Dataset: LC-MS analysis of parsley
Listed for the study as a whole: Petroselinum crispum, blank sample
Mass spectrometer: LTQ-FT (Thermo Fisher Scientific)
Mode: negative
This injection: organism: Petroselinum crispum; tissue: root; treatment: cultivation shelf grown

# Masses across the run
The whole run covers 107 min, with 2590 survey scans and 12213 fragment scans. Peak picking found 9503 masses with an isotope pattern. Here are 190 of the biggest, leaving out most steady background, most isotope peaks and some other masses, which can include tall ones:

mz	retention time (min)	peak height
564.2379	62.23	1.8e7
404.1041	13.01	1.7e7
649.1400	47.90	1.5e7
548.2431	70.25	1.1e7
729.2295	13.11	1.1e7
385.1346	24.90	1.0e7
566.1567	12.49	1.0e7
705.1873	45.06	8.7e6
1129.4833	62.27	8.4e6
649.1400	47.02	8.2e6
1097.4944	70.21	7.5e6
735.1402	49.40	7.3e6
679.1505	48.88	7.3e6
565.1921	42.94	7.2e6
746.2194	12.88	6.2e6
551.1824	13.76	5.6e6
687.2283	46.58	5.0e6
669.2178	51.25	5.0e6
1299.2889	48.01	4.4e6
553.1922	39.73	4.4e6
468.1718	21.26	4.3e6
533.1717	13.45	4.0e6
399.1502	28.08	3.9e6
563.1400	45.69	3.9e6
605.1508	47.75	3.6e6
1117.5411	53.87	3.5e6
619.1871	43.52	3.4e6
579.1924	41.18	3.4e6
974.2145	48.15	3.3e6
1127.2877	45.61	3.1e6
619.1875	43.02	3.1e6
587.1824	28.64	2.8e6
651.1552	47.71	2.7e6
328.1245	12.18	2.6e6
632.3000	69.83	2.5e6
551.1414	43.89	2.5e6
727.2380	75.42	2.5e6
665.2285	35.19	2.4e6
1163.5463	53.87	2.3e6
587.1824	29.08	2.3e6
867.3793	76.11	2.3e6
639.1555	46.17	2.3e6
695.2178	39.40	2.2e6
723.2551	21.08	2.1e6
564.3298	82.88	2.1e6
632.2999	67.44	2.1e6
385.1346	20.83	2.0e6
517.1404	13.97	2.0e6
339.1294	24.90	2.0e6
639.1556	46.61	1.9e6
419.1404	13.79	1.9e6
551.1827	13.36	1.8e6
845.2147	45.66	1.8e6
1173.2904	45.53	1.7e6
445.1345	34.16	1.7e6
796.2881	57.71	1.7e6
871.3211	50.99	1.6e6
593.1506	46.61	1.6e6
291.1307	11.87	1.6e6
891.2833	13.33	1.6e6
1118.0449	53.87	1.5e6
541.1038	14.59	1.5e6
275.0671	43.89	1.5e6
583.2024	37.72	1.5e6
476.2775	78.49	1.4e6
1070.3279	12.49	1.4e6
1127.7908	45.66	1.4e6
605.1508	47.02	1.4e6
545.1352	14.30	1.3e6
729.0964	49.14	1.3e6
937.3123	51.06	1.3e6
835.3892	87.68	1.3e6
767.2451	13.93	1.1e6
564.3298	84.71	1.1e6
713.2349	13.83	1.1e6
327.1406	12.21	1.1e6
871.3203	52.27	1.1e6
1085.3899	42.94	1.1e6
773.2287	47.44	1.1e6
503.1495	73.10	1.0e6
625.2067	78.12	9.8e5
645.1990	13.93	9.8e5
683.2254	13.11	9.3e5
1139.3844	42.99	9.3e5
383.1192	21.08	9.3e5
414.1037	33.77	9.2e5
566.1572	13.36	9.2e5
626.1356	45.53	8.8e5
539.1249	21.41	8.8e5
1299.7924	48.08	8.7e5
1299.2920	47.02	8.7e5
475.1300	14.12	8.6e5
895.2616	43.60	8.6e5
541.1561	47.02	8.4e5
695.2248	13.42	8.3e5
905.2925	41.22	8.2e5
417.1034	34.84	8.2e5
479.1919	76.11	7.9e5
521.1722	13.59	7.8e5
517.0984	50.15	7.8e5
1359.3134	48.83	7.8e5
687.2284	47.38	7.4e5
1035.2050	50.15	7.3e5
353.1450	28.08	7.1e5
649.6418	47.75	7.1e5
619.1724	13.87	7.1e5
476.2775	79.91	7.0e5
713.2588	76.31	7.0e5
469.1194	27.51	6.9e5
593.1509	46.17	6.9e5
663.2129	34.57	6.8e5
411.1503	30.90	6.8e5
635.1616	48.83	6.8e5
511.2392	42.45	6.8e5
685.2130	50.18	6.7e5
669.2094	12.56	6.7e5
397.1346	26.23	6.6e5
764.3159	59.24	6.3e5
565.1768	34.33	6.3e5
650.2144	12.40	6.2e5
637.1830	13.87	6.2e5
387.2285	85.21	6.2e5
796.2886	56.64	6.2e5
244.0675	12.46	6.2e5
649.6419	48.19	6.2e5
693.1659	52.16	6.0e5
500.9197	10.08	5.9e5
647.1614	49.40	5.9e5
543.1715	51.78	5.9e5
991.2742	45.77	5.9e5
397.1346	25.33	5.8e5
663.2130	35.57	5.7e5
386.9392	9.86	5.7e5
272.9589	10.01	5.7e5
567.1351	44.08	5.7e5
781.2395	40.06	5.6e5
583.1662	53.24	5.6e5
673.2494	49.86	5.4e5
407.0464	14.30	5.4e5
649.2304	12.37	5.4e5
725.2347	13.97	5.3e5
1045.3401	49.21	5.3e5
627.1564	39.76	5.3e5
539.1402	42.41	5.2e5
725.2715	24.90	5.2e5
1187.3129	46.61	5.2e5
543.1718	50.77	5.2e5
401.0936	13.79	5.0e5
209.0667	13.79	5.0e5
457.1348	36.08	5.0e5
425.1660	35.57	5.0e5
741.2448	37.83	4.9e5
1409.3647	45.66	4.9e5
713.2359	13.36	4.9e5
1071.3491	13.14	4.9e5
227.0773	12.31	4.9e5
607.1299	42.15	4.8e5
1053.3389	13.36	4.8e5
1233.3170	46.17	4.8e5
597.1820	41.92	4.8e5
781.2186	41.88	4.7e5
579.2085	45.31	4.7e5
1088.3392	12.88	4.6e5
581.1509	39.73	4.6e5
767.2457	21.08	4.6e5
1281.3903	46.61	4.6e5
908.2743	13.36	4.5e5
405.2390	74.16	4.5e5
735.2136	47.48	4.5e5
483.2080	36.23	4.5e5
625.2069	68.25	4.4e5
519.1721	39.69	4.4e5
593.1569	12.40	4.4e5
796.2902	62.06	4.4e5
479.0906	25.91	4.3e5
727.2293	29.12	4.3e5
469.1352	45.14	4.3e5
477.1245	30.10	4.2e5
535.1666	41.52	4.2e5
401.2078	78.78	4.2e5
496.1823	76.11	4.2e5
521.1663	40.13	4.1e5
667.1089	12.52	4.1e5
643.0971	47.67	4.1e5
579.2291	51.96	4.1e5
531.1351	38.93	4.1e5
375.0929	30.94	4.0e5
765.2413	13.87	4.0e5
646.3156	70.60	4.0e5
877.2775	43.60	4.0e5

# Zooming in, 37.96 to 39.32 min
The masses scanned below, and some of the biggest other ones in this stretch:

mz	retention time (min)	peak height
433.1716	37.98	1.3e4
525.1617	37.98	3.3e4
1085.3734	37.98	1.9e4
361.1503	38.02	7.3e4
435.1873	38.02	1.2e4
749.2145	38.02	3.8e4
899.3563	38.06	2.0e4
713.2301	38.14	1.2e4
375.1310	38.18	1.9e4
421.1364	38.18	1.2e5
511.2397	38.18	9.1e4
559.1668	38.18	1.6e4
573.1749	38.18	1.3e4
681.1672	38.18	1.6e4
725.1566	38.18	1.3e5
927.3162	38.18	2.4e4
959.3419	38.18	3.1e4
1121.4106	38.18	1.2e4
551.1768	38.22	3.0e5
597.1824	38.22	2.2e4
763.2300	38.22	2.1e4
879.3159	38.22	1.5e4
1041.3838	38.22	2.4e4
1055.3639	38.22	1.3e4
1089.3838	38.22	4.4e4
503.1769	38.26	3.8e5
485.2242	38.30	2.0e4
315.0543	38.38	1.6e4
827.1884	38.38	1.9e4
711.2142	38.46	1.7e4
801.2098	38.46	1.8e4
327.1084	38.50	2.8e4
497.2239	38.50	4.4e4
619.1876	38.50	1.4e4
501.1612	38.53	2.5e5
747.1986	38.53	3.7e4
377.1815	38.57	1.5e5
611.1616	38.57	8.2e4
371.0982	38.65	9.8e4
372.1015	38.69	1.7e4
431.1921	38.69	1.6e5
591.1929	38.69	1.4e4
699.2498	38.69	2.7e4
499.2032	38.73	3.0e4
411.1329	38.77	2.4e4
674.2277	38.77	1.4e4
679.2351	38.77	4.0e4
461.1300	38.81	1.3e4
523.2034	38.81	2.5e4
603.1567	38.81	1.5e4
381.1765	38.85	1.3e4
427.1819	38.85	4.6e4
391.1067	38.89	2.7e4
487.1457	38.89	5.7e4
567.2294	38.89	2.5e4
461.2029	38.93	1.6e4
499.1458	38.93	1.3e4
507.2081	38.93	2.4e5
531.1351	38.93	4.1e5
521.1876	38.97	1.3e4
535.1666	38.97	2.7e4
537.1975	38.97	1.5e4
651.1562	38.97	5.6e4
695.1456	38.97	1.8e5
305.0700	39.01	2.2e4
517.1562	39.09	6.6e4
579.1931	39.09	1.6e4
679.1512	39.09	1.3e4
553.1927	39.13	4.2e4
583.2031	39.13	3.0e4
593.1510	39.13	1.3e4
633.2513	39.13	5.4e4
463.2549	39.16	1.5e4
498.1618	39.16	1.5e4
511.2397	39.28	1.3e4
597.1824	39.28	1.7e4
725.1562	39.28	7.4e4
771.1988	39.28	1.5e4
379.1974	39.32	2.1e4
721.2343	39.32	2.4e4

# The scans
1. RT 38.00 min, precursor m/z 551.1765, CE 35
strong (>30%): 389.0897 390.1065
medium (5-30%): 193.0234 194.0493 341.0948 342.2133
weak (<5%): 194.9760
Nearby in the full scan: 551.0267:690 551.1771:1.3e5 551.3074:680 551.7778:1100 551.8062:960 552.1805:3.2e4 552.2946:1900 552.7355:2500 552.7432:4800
Composition C26H31O13-; not identified further. A better scan would help confirm this. Much of the strong signal is not assigned to this ion.

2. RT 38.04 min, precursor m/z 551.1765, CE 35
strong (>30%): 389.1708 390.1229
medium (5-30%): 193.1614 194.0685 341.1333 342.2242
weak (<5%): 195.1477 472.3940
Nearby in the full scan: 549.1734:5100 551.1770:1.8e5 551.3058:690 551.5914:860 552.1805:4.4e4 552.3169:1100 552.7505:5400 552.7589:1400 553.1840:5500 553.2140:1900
Composition C26H31O13-; not identified further. A better scan would help confirm this. Much of the strong signal is not assigned to this ion.

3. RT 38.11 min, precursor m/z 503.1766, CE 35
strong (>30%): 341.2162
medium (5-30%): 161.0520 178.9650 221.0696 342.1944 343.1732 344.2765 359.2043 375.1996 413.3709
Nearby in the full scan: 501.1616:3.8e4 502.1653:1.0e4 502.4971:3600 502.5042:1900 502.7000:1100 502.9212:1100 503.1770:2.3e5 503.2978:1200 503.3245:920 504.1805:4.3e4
Best ion formula, uncertain: C22H31O13-. A better scan would help confirm this. Much of the strong signal is not assigned to this ion.

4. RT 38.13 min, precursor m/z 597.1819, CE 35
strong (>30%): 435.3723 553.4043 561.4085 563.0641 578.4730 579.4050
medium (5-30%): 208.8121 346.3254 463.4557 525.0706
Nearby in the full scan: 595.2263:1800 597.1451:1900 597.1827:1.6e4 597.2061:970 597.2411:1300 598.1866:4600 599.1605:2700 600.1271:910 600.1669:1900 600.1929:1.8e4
Best ion formula, uncertain: C27H33O15-. Much of the strong signal is not assigned to this ion.

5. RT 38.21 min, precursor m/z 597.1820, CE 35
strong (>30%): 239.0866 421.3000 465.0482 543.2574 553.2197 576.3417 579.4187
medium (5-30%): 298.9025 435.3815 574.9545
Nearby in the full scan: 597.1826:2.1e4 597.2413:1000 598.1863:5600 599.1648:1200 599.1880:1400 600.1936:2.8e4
Best ion formula, uncertain: C27H33O15-. Much of the strong signal is not assigned to this ion.

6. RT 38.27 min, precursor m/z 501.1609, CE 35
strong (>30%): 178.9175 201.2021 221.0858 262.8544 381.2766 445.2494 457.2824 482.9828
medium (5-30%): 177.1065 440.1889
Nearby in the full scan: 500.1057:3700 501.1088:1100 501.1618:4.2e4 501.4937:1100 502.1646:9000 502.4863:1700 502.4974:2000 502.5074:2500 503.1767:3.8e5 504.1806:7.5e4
Best ion formula, uncertain: C22H29O13-. A better scan would help confirm this. Much of the strong signal is not assigned to this ion.

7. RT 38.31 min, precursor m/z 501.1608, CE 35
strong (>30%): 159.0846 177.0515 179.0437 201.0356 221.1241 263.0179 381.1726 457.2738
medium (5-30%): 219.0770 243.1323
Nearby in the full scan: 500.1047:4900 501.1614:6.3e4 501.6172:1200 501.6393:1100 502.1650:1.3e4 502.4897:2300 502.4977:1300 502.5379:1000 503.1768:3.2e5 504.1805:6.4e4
Best ion formula, uncertain: C22H29O13-. A better scan would help confirm this. Much of the strong signal is not assigned to this ion.

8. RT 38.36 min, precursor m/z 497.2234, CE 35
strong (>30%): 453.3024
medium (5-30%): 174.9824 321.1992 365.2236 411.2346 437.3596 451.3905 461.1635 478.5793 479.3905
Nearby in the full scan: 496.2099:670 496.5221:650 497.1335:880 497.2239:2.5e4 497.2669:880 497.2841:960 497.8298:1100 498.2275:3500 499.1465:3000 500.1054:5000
Best ion formula, uncertain: C21H37O13-. A better scan would help confirm this. Much of the strong signal is not assigned to this ion.

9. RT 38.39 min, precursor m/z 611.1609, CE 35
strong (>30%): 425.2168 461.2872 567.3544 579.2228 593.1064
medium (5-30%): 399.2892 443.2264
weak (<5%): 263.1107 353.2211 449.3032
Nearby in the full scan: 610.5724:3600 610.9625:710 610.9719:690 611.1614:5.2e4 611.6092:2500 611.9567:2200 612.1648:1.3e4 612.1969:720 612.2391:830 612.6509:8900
Best ion formula, uncertain: C27H31O16-. A better scan would help confirm this. Much of the strong signal is not assigned to this ion.

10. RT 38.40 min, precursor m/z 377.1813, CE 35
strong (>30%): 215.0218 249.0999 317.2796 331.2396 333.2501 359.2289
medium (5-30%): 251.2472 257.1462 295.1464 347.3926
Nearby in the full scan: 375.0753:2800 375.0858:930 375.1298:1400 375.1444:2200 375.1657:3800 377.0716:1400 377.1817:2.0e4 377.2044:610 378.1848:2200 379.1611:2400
Best ion formula, uncertain: C17H29O9-. A better scan would help confirm this. Much of the strong signal is not assigned to this ion.

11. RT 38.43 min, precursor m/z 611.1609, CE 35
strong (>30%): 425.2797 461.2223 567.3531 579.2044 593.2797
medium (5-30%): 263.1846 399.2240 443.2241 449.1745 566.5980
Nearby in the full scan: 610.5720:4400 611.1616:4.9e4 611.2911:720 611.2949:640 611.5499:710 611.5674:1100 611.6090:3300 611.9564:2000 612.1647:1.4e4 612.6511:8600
Best ion formula, uncertain: C27H31O16-. A better scan would help confirm this. Much of the strong signal is not assigned to this ion.

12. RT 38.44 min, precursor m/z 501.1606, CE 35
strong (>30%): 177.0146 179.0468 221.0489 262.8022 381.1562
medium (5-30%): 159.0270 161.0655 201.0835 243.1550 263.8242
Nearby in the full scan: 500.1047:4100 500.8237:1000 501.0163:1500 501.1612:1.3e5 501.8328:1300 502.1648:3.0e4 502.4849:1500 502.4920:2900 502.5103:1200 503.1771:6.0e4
Best ion formula, uncertain: C22H29O13-. A better scan would help confirm this. Much of the strong signal is not assigned to this ion.

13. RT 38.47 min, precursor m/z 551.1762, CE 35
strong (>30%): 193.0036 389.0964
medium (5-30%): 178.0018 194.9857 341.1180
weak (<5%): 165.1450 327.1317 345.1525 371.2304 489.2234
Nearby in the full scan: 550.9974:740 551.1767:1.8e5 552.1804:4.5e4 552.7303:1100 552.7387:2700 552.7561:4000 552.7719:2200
Composition C26H31O13-; not identified further. A better scan would help confirm this. Much of the strong signal is not assigned to this ion.

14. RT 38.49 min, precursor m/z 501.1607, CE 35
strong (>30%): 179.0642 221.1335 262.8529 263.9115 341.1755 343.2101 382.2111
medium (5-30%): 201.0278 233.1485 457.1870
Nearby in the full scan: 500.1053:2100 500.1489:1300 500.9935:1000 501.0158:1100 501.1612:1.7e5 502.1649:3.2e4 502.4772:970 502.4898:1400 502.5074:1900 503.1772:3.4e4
Best ion formula, uncertain: C22H29O13-. A better scan would help confirm this. Much of the strong signal is not assigned to this ion.

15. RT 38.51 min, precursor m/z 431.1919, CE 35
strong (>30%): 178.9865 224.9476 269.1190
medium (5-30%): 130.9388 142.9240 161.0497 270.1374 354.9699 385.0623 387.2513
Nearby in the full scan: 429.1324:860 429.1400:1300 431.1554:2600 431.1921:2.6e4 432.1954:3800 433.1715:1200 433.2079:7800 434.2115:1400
Best ion formula, uncertain: C20H31O10-. A better scan would help confirm this. Much of the strong signal is not assigned to this ion.

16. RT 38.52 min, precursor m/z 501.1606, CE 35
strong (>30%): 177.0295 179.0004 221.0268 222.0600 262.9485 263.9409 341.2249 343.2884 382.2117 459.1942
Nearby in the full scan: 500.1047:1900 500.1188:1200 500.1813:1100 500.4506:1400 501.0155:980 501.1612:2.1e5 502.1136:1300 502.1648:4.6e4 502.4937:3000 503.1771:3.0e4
Best ion formula, uncertain: C22H29O13-. A better scan would help confirm this. Much of the strong signal is not assigned to this ion.

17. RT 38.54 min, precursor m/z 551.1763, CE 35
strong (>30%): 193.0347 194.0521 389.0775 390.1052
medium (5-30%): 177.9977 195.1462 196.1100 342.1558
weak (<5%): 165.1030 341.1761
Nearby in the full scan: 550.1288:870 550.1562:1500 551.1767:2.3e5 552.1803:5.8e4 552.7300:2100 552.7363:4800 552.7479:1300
Best ion formula, uncertain: C26H31O13-. A better scan would help confirm this. Much of the strong signal is not assigned to this ion.

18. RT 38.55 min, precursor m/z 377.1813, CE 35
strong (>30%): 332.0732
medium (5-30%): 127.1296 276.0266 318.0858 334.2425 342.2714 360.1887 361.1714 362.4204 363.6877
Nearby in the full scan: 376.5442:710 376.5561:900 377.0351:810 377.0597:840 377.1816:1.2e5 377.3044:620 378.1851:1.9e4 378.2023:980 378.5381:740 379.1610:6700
Best ion formula, uncertain: C17H29O9-. A better scan would help confirm this. Much of the strong signal is not assigned to this ion.

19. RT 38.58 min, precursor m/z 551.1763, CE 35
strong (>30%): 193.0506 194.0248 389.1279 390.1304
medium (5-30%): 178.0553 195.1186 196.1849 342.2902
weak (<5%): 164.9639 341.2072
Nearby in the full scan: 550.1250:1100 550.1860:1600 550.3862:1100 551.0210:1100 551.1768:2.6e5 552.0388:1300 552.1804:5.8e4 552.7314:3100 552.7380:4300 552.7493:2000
Best ion formula, uncertain: C26H31O13-. (p = 0.77).
Peaks: 390.1304 C20H22O8-• | 195.1186 C15H15- | 193.0506 C10H9O4-
Possible structures for C26H32O13 [M-H]- (probability): COc1cc(C2OCC3(O)C(c4ccc(OC5OC(CO)C(O)C(O)C5O)c(OC)c4)OCC23O)ccc1O: 0.17 | COc1cc(C=CC(=O)O)ccc1OC(CO)C(O)c1ccc(OC2OC(CO)C(O)C(O)C2O)c(OC)c1: 0.03 | other: 0.80

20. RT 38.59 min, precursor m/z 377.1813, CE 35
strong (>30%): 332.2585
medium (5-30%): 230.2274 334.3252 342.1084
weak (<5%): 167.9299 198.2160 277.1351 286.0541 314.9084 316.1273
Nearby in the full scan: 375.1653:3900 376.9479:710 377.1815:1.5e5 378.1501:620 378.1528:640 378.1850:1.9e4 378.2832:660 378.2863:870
Best ion formula, uncertain: C17H29O9-. A better scan would help confirm this. Much of the strong signal is not assigned to this ion.

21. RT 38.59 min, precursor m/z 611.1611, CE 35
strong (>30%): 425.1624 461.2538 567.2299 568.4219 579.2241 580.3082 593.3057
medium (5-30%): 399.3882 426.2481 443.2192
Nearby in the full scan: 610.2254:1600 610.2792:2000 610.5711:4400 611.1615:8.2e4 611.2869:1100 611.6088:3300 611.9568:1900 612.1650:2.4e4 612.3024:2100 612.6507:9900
Best ion formula, uncertain: C27H31O16-. Much of the strong signal is not assigned to this ion.

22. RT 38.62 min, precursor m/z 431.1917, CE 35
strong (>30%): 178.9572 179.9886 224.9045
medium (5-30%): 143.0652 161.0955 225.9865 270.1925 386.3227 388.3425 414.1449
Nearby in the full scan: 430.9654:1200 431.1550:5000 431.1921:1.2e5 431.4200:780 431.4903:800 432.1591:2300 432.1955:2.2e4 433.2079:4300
Best ion formula, uncertain: C20H31O10-. A better scan would help confirm this. Much of the strong signal is not assigned to this ion.

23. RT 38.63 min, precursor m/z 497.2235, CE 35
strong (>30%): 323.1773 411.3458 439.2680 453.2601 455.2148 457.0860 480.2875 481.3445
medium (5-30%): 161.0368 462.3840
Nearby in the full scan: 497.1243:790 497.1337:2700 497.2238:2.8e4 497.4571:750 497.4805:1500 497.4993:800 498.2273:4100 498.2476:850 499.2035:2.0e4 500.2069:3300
Best ion formula, uncertain: C21H37O13-. Much of the strong signal is not assigned to this ion.

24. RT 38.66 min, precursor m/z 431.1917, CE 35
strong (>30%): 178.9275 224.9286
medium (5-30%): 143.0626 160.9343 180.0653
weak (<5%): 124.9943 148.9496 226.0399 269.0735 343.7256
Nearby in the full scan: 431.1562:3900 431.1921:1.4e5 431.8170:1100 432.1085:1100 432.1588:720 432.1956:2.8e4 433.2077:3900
Best ion formula, uncertain: C20H31O10-. A better scan would help confirm this. Much of the strong signal is not assigned to this ion.

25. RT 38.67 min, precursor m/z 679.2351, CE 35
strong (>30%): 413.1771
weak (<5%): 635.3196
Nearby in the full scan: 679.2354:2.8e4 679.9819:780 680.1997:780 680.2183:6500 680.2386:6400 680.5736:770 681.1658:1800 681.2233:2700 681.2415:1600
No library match. Ranked ion formulas (unconfirmed): C23H43N4O17S-, score 0.36.

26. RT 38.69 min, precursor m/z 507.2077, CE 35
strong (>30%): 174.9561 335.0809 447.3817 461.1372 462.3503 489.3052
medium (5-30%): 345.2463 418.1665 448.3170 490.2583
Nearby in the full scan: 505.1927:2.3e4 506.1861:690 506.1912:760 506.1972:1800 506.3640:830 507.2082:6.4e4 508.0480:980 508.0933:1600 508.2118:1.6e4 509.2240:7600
Best ion formula, uncertain: C22H35O13-. A better scan would help confirm this. Much of the strong signal is not assigned to this ion.

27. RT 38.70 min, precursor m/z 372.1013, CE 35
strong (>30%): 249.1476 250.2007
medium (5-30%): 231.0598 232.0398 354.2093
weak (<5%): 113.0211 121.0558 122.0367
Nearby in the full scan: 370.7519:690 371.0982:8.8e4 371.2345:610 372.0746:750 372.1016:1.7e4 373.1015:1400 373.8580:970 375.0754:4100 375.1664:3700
Composition C16H19O10-; not identified further. What was isolated is the M+1 isotope of that ion.

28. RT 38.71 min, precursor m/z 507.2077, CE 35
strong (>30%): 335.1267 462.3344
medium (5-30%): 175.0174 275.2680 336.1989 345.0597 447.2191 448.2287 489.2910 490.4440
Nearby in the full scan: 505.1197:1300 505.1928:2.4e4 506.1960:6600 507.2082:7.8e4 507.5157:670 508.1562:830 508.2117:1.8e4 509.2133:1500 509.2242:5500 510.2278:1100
Best ion formula, uncertain: C22H35O13-. A better scan would help confirm this. Much of the strong signal is not assigned to this ion.

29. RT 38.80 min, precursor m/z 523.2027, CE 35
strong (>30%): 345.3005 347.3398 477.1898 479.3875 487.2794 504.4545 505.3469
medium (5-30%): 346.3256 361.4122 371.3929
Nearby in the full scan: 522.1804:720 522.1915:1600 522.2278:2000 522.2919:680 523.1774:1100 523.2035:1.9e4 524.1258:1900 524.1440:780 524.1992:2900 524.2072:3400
Best ion formula, uncertain: C22H35O14-. Much of the strong signal is not assigned to this ion.

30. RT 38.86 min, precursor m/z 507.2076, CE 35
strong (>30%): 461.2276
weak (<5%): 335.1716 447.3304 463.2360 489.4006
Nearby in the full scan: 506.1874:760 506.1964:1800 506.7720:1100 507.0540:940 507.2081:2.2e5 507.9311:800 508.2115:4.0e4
Composition C22H35O13-; not identified further. A better scan would help confirm this. Much of the strong signal is not assigned to this ion.

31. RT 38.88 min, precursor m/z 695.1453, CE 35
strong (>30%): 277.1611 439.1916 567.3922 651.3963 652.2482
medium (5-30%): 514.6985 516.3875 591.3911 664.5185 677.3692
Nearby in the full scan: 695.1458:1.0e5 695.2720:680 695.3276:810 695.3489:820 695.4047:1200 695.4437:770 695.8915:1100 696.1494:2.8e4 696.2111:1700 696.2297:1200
Best ion formula, uncertain: C30H31O19-. A better scan would help confirm this. Much of the strong signal is not assigned to this ion.

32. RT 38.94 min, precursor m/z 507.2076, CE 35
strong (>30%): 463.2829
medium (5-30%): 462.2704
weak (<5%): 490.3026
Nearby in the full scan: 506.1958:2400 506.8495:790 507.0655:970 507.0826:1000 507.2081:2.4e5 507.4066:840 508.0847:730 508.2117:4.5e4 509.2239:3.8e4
Best ion formula, uncertain: C22H35O13-. A better scan would help confirm this. Much of the strong signal is not assigned to this ion.

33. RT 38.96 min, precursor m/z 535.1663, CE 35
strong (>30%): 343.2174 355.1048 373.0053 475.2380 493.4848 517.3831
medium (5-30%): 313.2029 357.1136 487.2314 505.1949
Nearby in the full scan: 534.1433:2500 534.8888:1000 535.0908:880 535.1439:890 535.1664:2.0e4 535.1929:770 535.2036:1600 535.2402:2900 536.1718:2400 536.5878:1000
Best ion formula, uncertain: C22H31O15-. Much of the strong signal is not assigned to this ion.

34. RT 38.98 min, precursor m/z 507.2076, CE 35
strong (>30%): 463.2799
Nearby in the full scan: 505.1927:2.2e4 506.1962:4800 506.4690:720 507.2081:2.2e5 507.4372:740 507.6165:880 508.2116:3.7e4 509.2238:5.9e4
Best ion formula, uncertain: C22H35O13-. A better scan would help confirm this. Much of the strong signal is not assigned to this ion.

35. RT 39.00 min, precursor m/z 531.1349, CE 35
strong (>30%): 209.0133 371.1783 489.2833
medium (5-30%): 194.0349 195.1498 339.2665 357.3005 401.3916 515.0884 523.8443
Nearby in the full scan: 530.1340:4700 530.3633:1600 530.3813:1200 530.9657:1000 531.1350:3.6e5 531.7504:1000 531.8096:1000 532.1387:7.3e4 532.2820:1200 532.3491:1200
Best ion formula, uncertain: C22H27O15-. A better scan would help confirm this. Much of the strong signal is not assigned to this ion.

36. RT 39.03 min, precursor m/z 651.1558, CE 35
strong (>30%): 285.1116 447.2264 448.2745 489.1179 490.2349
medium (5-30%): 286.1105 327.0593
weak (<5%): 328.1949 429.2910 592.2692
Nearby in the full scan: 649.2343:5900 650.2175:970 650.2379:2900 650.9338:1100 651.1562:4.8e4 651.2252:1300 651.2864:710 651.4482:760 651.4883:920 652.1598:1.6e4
Composition C29H31O17-; not identified further. A better scan would help confirm this. Much of the strong signal is not assigned to this ion.

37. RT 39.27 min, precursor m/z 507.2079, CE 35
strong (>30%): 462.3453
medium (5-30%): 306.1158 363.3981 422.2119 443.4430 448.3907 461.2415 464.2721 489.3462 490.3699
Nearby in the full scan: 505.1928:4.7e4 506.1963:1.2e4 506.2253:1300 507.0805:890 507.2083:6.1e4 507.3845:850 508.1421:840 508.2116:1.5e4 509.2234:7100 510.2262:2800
Best ion formula, uncertain: C22H35O13-. A better scan would help confirm this. Much of the strong signal is not assigned to this ion.

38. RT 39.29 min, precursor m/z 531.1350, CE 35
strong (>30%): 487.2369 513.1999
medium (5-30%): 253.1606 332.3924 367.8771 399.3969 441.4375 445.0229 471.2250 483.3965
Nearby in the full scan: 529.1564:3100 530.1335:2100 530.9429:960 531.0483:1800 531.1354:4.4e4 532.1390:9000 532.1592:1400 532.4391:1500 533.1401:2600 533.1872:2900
Best ion formula, uncertain: C22H27O15-. A better scan would help confirm this. Much of the strong signal is not assigned to this ion.

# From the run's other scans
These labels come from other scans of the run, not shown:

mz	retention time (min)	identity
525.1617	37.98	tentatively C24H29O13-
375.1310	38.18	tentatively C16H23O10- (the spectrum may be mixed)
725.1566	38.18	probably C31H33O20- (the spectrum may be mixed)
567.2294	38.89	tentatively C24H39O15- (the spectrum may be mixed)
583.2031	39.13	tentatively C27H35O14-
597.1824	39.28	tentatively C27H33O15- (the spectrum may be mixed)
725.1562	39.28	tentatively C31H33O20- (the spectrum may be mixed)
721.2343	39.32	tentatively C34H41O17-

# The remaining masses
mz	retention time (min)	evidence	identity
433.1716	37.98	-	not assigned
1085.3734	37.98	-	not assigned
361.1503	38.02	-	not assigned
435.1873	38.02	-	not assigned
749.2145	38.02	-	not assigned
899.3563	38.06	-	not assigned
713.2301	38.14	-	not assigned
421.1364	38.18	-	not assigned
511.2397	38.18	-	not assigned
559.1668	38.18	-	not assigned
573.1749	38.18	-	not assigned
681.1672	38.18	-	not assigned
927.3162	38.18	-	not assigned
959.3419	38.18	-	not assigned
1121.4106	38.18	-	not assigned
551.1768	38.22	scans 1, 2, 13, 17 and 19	probably C26H31O13- (the spectrum may be mixed)
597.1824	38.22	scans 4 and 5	tentatively C27H33O15- (the spectrum may be mixed)
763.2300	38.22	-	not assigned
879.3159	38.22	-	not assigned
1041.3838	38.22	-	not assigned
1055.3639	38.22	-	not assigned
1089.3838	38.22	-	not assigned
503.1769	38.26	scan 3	tentatively C22H31O13- (the spectrum may be mixed)
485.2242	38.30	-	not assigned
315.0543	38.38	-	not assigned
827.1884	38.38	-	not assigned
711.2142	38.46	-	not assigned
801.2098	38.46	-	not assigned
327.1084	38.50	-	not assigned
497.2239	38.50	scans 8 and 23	tentatively C21H37O13- (the spectrum may be mixed)
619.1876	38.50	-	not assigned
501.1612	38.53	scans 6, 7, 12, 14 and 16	tentatively C22H29O13- (the spectrum may be mixed)
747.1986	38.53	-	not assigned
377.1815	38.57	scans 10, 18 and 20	tentatively C17H29O9- (the spectrum may be mixed)
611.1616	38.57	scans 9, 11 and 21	tentatively C27H31O16- (the spectrum may be mixed)
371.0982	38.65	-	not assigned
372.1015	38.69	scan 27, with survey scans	probably an isotope peak of 371.0982
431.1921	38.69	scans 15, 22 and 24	tentatively C20H31O10- (the spectrum may be mixed)
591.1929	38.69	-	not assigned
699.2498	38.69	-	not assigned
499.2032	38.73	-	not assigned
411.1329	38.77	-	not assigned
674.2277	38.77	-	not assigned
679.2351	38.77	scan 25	not assigned
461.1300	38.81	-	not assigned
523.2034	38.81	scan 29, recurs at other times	tentatively C22H35O14- (the spectrum may be mixed) (perhaps background, or a peak's tail)
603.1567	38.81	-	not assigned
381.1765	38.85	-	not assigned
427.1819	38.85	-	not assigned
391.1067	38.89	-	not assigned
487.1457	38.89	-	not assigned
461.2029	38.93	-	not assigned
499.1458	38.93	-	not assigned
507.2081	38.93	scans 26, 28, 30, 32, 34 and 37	tentatively C22H35O13- (the spectrum may be mixed)
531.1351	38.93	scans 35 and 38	tentatively C22H27O15- (the spectrum may be mixed)
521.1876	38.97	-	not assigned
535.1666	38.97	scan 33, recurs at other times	tentatively C22H31O15- (the spectrum may be mixed) (perhaps background, or a peak's tail)
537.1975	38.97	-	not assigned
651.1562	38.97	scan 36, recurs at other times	probably C29H31O17- (the spectrum may be mixed) (perhaps background, or a peak's tail)
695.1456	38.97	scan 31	tentatively C30H31O19- (the spectrum may be mixed)
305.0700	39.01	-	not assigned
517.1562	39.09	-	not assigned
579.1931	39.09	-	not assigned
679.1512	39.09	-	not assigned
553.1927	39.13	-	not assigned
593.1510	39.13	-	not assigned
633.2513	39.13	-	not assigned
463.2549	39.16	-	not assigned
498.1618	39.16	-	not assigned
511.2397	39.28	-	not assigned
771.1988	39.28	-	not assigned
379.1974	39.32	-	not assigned